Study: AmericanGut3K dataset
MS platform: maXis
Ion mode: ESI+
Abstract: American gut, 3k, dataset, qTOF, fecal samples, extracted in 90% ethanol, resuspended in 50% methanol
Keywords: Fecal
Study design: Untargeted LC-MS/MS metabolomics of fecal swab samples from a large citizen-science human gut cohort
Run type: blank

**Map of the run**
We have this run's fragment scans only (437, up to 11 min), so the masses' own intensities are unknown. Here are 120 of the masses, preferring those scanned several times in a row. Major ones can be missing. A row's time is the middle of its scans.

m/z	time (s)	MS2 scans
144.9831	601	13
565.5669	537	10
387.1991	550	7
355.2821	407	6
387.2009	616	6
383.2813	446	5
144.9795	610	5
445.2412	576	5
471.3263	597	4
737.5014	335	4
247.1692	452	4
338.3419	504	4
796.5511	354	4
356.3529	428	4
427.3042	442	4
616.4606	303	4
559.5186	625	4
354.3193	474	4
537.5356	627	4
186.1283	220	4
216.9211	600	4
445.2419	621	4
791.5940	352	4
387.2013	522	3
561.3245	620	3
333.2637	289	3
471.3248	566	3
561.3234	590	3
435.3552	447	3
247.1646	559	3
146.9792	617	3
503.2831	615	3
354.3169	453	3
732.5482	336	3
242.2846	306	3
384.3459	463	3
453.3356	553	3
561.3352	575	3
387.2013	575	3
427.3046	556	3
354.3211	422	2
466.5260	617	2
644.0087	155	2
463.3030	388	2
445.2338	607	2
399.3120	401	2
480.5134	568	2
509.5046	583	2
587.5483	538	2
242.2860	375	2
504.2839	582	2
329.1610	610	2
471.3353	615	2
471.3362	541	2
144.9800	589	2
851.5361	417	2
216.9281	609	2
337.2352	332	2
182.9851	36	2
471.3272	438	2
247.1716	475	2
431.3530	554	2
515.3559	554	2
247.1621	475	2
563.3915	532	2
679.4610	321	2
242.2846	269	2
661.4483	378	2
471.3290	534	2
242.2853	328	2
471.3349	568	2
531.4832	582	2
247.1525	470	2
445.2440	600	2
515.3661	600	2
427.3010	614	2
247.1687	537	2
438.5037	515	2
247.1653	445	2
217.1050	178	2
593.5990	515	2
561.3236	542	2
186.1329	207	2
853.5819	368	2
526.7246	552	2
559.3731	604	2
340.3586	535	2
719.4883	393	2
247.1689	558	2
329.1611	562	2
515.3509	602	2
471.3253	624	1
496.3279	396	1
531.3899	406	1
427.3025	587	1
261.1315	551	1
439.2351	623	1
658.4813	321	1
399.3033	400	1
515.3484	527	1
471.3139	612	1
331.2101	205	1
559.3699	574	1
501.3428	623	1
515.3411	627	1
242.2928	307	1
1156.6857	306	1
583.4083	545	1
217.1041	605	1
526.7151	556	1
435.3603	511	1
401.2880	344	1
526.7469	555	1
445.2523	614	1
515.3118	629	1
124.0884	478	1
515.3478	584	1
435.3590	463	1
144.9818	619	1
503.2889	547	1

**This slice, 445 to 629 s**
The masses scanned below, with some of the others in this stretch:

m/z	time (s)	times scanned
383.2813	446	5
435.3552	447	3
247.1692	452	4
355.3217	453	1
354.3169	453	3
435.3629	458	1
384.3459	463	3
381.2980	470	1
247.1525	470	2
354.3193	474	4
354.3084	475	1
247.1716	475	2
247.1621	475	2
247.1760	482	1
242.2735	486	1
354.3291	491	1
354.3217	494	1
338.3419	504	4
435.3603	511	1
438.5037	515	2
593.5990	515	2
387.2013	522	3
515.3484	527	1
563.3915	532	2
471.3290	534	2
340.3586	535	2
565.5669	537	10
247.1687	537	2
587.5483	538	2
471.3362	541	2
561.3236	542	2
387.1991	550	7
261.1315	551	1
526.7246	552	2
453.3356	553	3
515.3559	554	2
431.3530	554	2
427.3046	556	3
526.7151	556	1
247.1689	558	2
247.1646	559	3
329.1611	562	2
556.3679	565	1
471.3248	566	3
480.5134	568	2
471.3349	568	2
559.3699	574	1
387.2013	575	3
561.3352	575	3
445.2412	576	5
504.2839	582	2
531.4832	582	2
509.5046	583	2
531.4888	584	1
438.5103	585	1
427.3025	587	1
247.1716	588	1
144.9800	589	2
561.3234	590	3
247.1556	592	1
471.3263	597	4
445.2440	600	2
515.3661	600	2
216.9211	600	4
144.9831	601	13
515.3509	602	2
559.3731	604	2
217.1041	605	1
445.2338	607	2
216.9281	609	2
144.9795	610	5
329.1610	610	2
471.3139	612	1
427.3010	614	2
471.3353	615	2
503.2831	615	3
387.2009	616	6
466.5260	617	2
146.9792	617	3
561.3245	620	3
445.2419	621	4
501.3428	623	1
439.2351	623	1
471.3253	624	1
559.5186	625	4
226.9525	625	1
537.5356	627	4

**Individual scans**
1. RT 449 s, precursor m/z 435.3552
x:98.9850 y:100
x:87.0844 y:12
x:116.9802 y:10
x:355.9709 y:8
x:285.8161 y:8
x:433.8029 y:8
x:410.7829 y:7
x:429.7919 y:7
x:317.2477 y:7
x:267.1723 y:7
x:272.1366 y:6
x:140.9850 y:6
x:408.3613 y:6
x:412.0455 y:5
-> Tentative composition C24H48N2NaO3+. This scan alone may not settle the call.

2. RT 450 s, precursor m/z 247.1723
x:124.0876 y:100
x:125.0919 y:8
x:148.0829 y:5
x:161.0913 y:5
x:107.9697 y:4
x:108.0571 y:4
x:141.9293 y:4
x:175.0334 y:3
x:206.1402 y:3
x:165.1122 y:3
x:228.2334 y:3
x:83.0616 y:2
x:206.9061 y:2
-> Possibly a dimer of the ion at 124.0876. Tentative formulas, best first: C13H27O2S+, score 0.24.

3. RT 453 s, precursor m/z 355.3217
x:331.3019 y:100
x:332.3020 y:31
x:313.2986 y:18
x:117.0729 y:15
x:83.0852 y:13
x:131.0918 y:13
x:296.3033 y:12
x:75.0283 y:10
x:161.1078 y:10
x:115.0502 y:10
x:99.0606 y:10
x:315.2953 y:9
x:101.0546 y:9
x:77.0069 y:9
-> Small ions: 83.0852 C6H11+.

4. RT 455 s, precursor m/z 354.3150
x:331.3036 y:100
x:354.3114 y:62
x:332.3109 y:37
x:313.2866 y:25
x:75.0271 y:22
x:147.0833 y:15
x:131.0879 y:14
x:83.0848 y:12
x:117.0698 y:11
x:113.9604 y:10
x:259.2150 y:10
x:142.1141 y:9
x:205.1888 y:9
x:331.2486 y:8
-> Tentative composition C23H41NNa+. Another ion of the same compound would help confirm this. Some main peaks are unassigned, so the spectrum may be mixed.

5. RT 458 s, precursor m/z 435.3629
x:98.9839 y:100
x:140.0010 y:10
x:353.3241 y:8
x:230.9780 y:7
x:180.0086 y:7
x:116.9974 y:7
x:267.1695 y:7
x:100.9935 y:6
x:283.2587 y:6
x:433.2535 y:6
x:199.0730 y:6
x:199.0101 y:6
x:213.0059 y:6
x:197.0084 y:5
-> Tentatively Tris(2-ethylhexyl)phosphate, CCCCC(CC)COP(=O)(OCC(CC)CCCC)OCC(CC)CCCC (C24H51O4P, [M+H]+). (p = 0.57). Class: Organic phosphoric acids and derivatives. This scan alone may not settle the call.
Structure candidates for C24H51O4P [M+H]+, most likely first:
- Tris(2-ethylhexyl)phosphate, CCCCC(CC)COP(=O)(OCC(CC)CCCC)OCC(CC)CCCC, p=0.57
- dodecyl dihexyl phosphate, CCCCCCCCCCCCOP(=O)(OCCCCCC)OCCCCCC, p=0.06
- trioctyl phosphate, CCCCCCCCOP(=O)(OCCCCCCCC)OCCCCCCCC, p=0.05
- something else, p=0.32
Peaks:
- 98.9839 H4O4P+

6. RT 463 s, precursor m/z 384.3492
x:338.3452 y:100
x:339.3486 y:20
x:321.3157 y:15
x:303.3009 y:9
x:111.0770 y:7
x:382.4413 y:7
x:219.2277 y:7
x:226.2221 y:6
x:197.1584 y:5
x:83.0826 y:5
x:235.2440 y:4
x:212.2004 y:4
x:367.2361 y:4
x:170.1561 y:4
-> Ion formula C23H46NO3+; adduct and structure open. This scan alone may not settle the call.

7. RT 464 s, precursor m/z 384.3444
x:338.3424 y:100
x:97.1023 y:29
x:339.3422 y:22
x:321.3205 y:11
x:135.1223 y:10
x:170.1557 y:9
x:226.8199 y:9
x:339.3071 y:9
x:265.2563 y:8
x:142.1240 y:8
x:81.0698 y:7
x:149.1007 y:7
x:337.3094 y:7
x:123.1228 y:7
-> Ion formula C23H46NO3+; adduct and structure open. This scan alone may not settle the call. (p = 0.95).
Peaks:
- 81.0698 C6H9+
- 337.3094 C22H41O2+
- 338.3424 C22H44NO+

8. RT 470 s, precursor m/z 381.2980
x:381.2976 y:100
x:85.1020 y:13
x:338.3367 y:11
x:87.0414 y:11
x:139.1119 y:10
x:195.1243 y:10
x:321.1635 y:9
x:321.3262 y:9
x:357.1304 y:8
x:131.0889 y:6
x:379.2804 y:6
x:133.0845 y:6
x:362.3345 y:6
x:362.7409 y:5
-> Tentative composition C21H42NaO4+. This scan alone may not settle the call.

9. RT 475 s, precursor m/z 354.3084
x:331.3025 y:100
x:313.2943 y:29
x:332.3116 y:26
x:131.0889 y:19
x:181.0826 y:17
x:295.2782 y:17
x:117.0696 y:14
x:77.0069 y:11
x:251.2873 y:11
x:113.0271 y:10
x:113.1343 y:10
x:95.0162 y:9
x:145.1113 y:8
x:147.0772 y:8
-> Small ions: 117.0696 C9H9+.

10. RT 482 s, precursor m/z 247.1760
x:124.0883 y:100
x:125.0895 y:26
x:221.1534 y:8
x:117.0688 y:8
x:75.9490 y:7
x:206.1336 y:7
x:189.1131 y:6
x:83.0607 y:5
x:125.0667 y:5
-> Small ions: 83.0607 C4H7N2+. Tentative formulas, best first: C10H23N4O3+, score 0.09.

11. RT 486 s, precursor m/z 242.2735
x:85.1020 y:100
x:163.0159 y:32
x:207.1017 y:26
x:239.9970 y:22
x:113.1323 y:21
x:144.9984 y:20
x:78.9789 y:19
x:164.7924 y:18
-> No confident match or formula.

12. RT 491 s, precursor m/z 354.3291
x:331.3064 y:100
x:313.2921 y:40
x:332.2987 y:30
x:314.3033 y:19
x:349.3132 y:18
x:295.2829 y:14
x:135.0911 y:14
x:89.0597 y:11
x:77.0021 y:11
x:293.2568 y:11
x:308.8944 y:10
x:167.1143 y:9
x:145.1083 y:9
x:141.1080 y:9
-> Small ions: 135.0911 C8H11N2+, 89.0597 C4H9O2+.

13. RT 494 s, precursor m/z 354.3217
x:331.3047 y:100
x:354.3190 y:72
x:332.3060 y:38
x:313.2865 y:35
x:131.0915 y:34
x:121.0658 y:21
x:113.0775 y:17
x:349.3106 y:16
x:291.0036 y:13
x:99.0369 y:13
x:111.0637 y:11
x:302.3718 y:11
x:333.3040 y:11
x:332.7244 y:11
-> No confident match or formula.

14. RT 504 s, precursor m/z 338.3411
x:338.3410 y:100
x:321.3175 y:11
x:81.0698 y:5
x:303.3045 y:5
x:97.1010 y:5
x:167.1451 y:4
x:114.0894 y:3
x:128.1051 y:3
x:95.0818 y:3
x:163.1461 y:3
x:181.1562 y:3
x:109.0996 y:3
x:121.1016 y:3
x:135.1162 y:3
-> Tentative composition C22H44NO+. This scan alone may not settle the call.

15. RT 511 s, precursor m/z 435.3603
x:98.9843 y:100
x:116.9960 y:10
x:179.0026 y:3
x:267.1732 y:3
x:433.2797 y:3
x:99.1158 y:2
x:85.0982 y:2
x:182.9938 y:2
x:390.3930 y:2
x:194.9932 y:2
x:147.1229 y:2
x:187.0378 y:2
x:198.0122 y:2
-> Tentatively Tris(2-ethylhexyl)phosphate, CCCCC(CC)COP(=O)(OCC(CC)CCCC)OCC(CC)CCCC (C24H51O4P, [M+H]+). (p = 0.66). Class: Organic phosphoric acids and derivatives.
Structure candidates for C24H51O4P [M+H]+, most likely first:
- Tris(2-ethylhexyl)phosphate, CCCCC(CC)COP(=O)(OCC(CC)CCCC)OCC(CC)CCCC, p=0.66
- dodecyl dihexyl phosphate, CCCCCCCCCCCCOP(=O)(OCCCCCC)OCCCCCC, p=0.05
- something else, p=0.29
Peaks:
- 98.9843 H4O4P+

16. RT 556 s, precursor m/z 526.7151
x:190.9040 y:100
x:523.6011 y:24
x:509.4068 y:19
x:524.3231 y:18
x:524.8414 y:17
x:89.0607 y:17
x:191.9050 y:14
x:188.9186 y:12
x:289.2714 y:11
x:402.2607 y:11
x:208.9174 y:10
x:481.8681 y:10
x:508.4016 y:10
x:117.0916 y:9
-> Small ions: 117.0916 C6H13O2+.

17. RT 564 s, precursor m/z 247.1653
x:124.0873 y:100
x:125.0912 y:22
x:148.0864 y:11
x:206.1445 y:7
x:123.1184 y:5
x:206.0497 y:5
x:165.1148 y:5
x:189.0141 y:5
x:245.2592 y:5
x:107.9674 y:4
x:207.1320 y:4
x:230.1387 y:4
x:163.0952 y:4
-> Tentative composition C12H19N6+. This scan alone may not settle the call. (p = 0.89).
Peaks:
- 124.0873 C6H10N3+
- 148.0864 C8H10N3+

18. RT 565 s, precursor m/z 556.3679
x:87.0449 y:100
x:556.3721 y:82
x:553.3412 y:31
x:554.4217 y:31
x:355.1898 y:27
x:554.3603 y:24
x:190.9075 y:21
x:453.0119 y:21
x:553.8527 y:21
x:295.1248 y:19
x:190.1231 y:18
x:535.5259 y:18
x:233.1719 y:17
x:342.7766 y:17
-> Small ions: 87.0449 C4H7O2+.

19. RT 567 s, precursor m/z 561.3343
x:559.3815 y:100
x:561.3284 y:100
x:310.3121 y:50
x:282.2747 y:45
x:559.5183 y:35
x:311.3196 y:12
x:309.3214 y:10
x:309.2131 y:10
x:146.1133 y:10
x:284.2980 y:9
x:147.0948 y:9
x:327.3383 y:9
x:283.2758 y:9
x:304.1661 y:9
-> Not annotated.

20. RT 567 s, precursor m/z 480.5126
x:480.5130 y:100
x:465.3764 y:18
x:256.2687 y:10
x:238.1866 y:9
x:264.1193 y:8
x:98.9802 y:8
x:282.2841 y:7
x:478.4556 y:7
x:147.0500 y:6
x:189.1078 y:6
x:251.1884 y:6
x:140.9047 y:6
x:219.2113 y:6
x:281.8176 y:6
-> Tentative composition C32H66NO+. This scan alone may not settle the call.

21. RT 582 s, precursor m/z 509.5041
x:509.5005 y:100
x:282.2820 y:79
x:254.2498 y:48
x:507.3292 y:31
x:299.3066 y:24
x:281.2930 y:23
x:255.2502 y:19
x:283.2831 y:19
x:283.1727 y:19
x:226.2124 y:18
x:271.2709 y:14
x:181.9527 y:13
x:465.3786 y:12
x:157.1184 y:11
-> Tentative composition C32H65N2O2+. This scan alone may not settle the call. Some main peaks are unassigned, so the spectrum may be mixed.

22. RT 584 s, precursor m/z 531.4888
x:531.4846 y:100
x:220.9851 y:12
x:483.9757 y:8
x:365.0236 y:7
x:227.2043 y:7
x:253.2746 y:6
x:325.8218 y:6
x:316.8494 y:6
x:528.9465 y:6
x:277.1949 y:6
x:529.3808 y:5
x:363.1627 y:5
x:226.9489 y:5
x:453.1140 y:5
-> Tentative composition C32H64N2NaO2+. Another ion of the same compound would help confirm this.

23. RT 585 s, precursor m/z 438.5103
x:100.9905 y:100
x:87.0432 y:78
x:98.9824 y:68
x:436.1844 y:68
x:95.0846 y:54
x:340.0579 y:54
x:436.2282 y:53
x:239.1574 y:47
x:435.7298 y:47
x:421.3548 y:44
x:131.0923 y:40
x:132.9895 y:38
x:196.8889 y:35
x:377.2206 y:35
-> Reads as inorganic or metal-containing ion. This scan alone may not settle the call. (p = 0.55)

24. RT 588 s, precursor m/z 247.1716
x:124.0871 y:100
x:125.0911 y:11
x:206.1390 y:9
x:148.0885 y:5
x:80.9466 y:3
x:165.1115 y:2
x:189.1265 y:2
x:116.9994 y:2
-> Possibly a dimer of the ion at 124.0871. Tentative formulas, best first: C13H27O2S+, score 0.34.

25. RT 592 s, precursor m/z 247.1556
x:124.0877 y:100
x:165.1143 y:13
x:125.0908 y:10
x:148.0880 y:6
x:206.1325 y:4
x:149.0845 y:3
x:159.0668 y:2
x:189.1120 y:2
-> Tentative formulas, best first: C13H19N4O+, score 0.23.

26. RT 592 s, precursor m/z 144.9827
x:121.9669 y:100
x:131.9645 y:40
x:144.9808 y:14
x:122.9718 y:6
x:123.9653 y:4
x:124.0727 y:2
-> Reads as inorganic or metal-containing ion. (p = 0.80)

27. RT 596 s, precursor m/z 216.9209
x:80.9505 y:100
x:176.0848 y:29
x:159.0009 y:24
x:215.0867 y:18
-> Probably not a sample metabolite as such: salt cluster ion, C2O2ClF3Na3+. This scan alone may not settle the call. (p = 0.92)

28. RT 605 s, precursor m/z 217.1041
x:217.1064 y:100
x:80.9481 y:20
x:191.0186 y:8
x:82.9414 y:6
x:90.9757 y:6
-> Reads as inorganic or metal-containing ion. This scan alone may not settle the call. (p = 0.76)

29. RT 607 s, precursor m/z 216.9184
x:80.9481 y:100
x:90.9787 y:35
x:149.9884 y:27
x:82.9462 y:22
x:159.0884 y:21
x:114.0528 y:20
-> Reads as inorganic or metal-containing ion. This scan alone may not settle the call. (p = 0.66)

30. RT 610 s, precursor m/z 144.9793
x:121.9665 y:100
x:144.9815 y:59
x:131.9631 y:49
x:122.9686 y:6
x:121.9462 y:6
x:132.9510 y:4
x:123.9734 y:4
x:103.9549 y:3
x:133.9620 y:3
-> Reads as inorganic or metal-containing ion. (p = 0.80)

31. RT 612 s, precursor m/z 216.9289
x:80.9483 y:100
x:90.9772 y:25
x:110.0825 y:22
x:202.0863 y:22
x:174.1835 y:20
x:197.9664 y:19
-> Reads as inorganic or metal-containing ion. This scan alone may not settle the call. (p = 0.63)

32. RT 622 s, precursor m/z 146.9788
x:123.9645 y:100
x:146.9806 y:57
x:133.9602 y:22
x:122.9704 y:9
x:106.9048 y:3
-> Reads as inorganic or metal-containing ion. (p = 0.80)

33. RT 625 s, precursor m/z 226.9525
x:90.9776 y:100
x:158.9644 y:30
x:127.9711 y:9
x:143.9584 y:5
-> Reads as salt cluster ion. (p = 0.97)

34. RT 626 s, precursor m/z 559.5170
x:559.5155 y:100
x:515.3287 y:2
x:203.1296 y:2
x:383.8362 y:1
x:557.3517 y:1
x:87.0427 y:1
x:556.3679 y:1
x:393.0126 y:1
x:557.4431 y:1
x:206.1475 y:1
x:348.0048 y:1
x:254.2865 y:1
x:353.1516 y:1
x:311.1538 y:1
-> Tentative composition C34H68N2NaO2+. Another ion of the same compound would help confirm this.

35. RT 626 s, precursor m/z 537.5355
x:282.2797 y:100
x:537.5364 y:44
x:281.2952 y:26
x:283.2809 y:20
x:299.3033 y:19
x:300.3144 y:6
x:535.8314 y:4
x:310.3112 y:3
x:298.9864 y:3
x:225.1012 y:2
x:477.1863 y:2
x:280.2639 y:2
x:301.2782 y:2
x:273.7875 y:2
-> Tentatively N-[2-(hexadecanoylamino)ethyl]hexadecanamide, CCCCCCCCCCCCCCCC(=O)NCCNC(=O)CCCCCCCCCCCCCCC or a related isomer (C34H68N2O2, [M+H]+). (p = 0.65).
Peaks:
- 281.2952 C18H37N2+
- 282.2797 C18H36NO+
- 299.3033 C18H39N2O+
- 537.5364 C34H69N2O2+ (precursor)

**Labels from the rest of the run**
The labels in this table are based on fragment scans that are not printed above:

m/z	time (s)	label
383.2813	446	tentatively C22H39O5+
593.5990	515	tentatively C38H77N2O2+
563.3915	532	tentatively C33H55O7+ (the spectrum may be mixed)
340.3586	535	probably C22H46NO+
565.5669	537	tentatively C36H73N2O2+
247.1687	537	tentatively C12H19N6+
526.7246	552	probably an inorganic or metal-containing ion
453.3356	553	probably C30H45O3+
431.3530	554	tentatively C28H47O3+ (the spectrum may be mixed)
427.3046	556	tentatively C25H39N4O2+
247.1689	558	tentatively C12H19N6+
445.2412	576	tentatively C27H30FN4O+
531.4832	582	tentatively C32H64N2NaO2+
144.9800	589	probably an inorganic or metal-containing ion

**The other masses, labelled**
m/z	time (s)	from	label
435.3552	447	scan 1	tentatively C24H48N2NaO3+
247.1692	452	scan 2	no label
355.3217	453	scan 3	no label
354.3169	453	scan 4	tentatively C23H41NNa+ (the spectrum may be mixed)
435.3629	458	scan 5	tentatively Tris(2-ethylhexyl)phosphate, C24H51O4P [M+H]+, usually a lab contaminant
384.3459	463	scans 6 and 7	probably C23H46NO3+
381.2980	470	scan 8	tentatively C21H42NaO4+
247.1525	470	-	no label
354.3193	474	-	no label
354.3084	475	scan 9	no label
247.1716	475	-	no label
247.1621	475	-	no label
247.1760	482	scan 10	no label
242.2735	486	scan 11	no label
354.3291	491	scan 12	no label
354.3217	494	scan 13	no label
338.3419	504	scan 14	tentatively C22H44NO+
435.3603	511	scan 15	tentatively Tris(2-ethylhexyl)phosphate, C24H51O4P [M+H]+, usually a lab contaminant
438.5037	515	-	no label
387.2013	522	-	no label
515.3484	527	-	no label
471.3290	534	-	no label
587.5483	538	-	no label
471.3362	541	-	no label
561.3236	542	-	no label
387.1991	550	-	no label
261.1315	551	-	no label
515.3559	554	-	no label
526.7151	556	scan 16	no label
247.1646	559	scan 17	tentatively C12H19N6+
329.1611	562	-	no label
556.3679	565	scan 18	no label
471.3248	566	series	probably an ethoxylated polymer, one of a series 44.026 Da apart in neutral mass
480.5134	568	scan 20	tentatively C32H66NO+
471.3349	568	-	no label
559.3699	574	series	probably an ethoxylated polymer, one of a series 44.026 Da apart in neutral mass
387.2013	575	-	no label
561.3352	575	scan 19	no label
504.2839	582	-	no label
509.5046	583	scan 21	tentatively C32H65N2O2+ (the spectrum may be mixed)
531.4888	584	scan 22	tentatively C32H64N2NaO2+
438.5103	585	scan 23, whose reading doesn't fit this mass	no label
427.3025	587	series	probably an ethoxylated polymer, one of a series 44.026 Da apart in neutral mass
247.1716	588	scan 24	no label
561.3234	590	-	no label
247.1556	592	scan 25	no label
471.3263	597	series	probably an ethoxylated polymer, one of a series 44.026 Da apart in neutral mass
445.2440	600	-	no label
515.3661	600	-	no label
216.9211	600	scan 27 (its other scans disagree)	probably a salt cluster ion
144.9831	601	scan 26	probably an inorganic or metal-containing ion
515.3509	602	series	probably an ethoxylated polymer, one of a series 44.026 Da apart in neutral mass
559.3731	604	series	probably an ethoxylated polymer, one of a series 44.026 Da apart in neutral mass
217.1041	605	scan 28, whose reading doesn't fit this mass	no label
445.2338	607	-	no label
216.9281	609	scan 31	probably an inorganic or metal-containing ion
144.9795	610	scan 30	probably an inorganic or metal-containing ion
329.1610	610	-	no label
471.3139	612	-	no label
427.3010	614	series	probably an ethoxylated polymer, one of a series 44.026 Da apart in neutral mass
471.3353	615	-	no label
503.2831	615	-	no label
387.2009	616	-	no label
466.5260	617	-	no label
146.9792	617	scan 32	probably an inorganic or metal-containing ion
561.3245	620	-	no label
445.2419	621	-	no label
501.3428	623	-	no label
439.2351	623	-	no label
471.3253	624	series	probably an ethoxylated polymer, one of a series 44.026 Da apart in neutral mass
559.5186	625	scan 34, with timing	probably [M+Na]+ of the molecule that gives 537.5356 (tentatively N-[2-(hexadecanoylamino)ethyl]hexadecanamide or an isomer), usually a lab contaminant
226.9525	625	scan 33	probably a salt cluster ion
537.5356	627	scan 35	tentatively N-[2-(hexadecanoylamino)ethyl]hexadecanamide or an isomer, C34H68N2O2 [M+H]+, usually a lab contaminant

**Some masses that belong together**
- At 627 s, 2 masses probably come from one molecule, tentatively N-[2-(hexadecanoylamino)ethyl]hexadecanamide or an isomer (C34H68N2O2), usually a lab contaminant: 537.5356 [M+H]+ and 559.5186 [M+Na]+.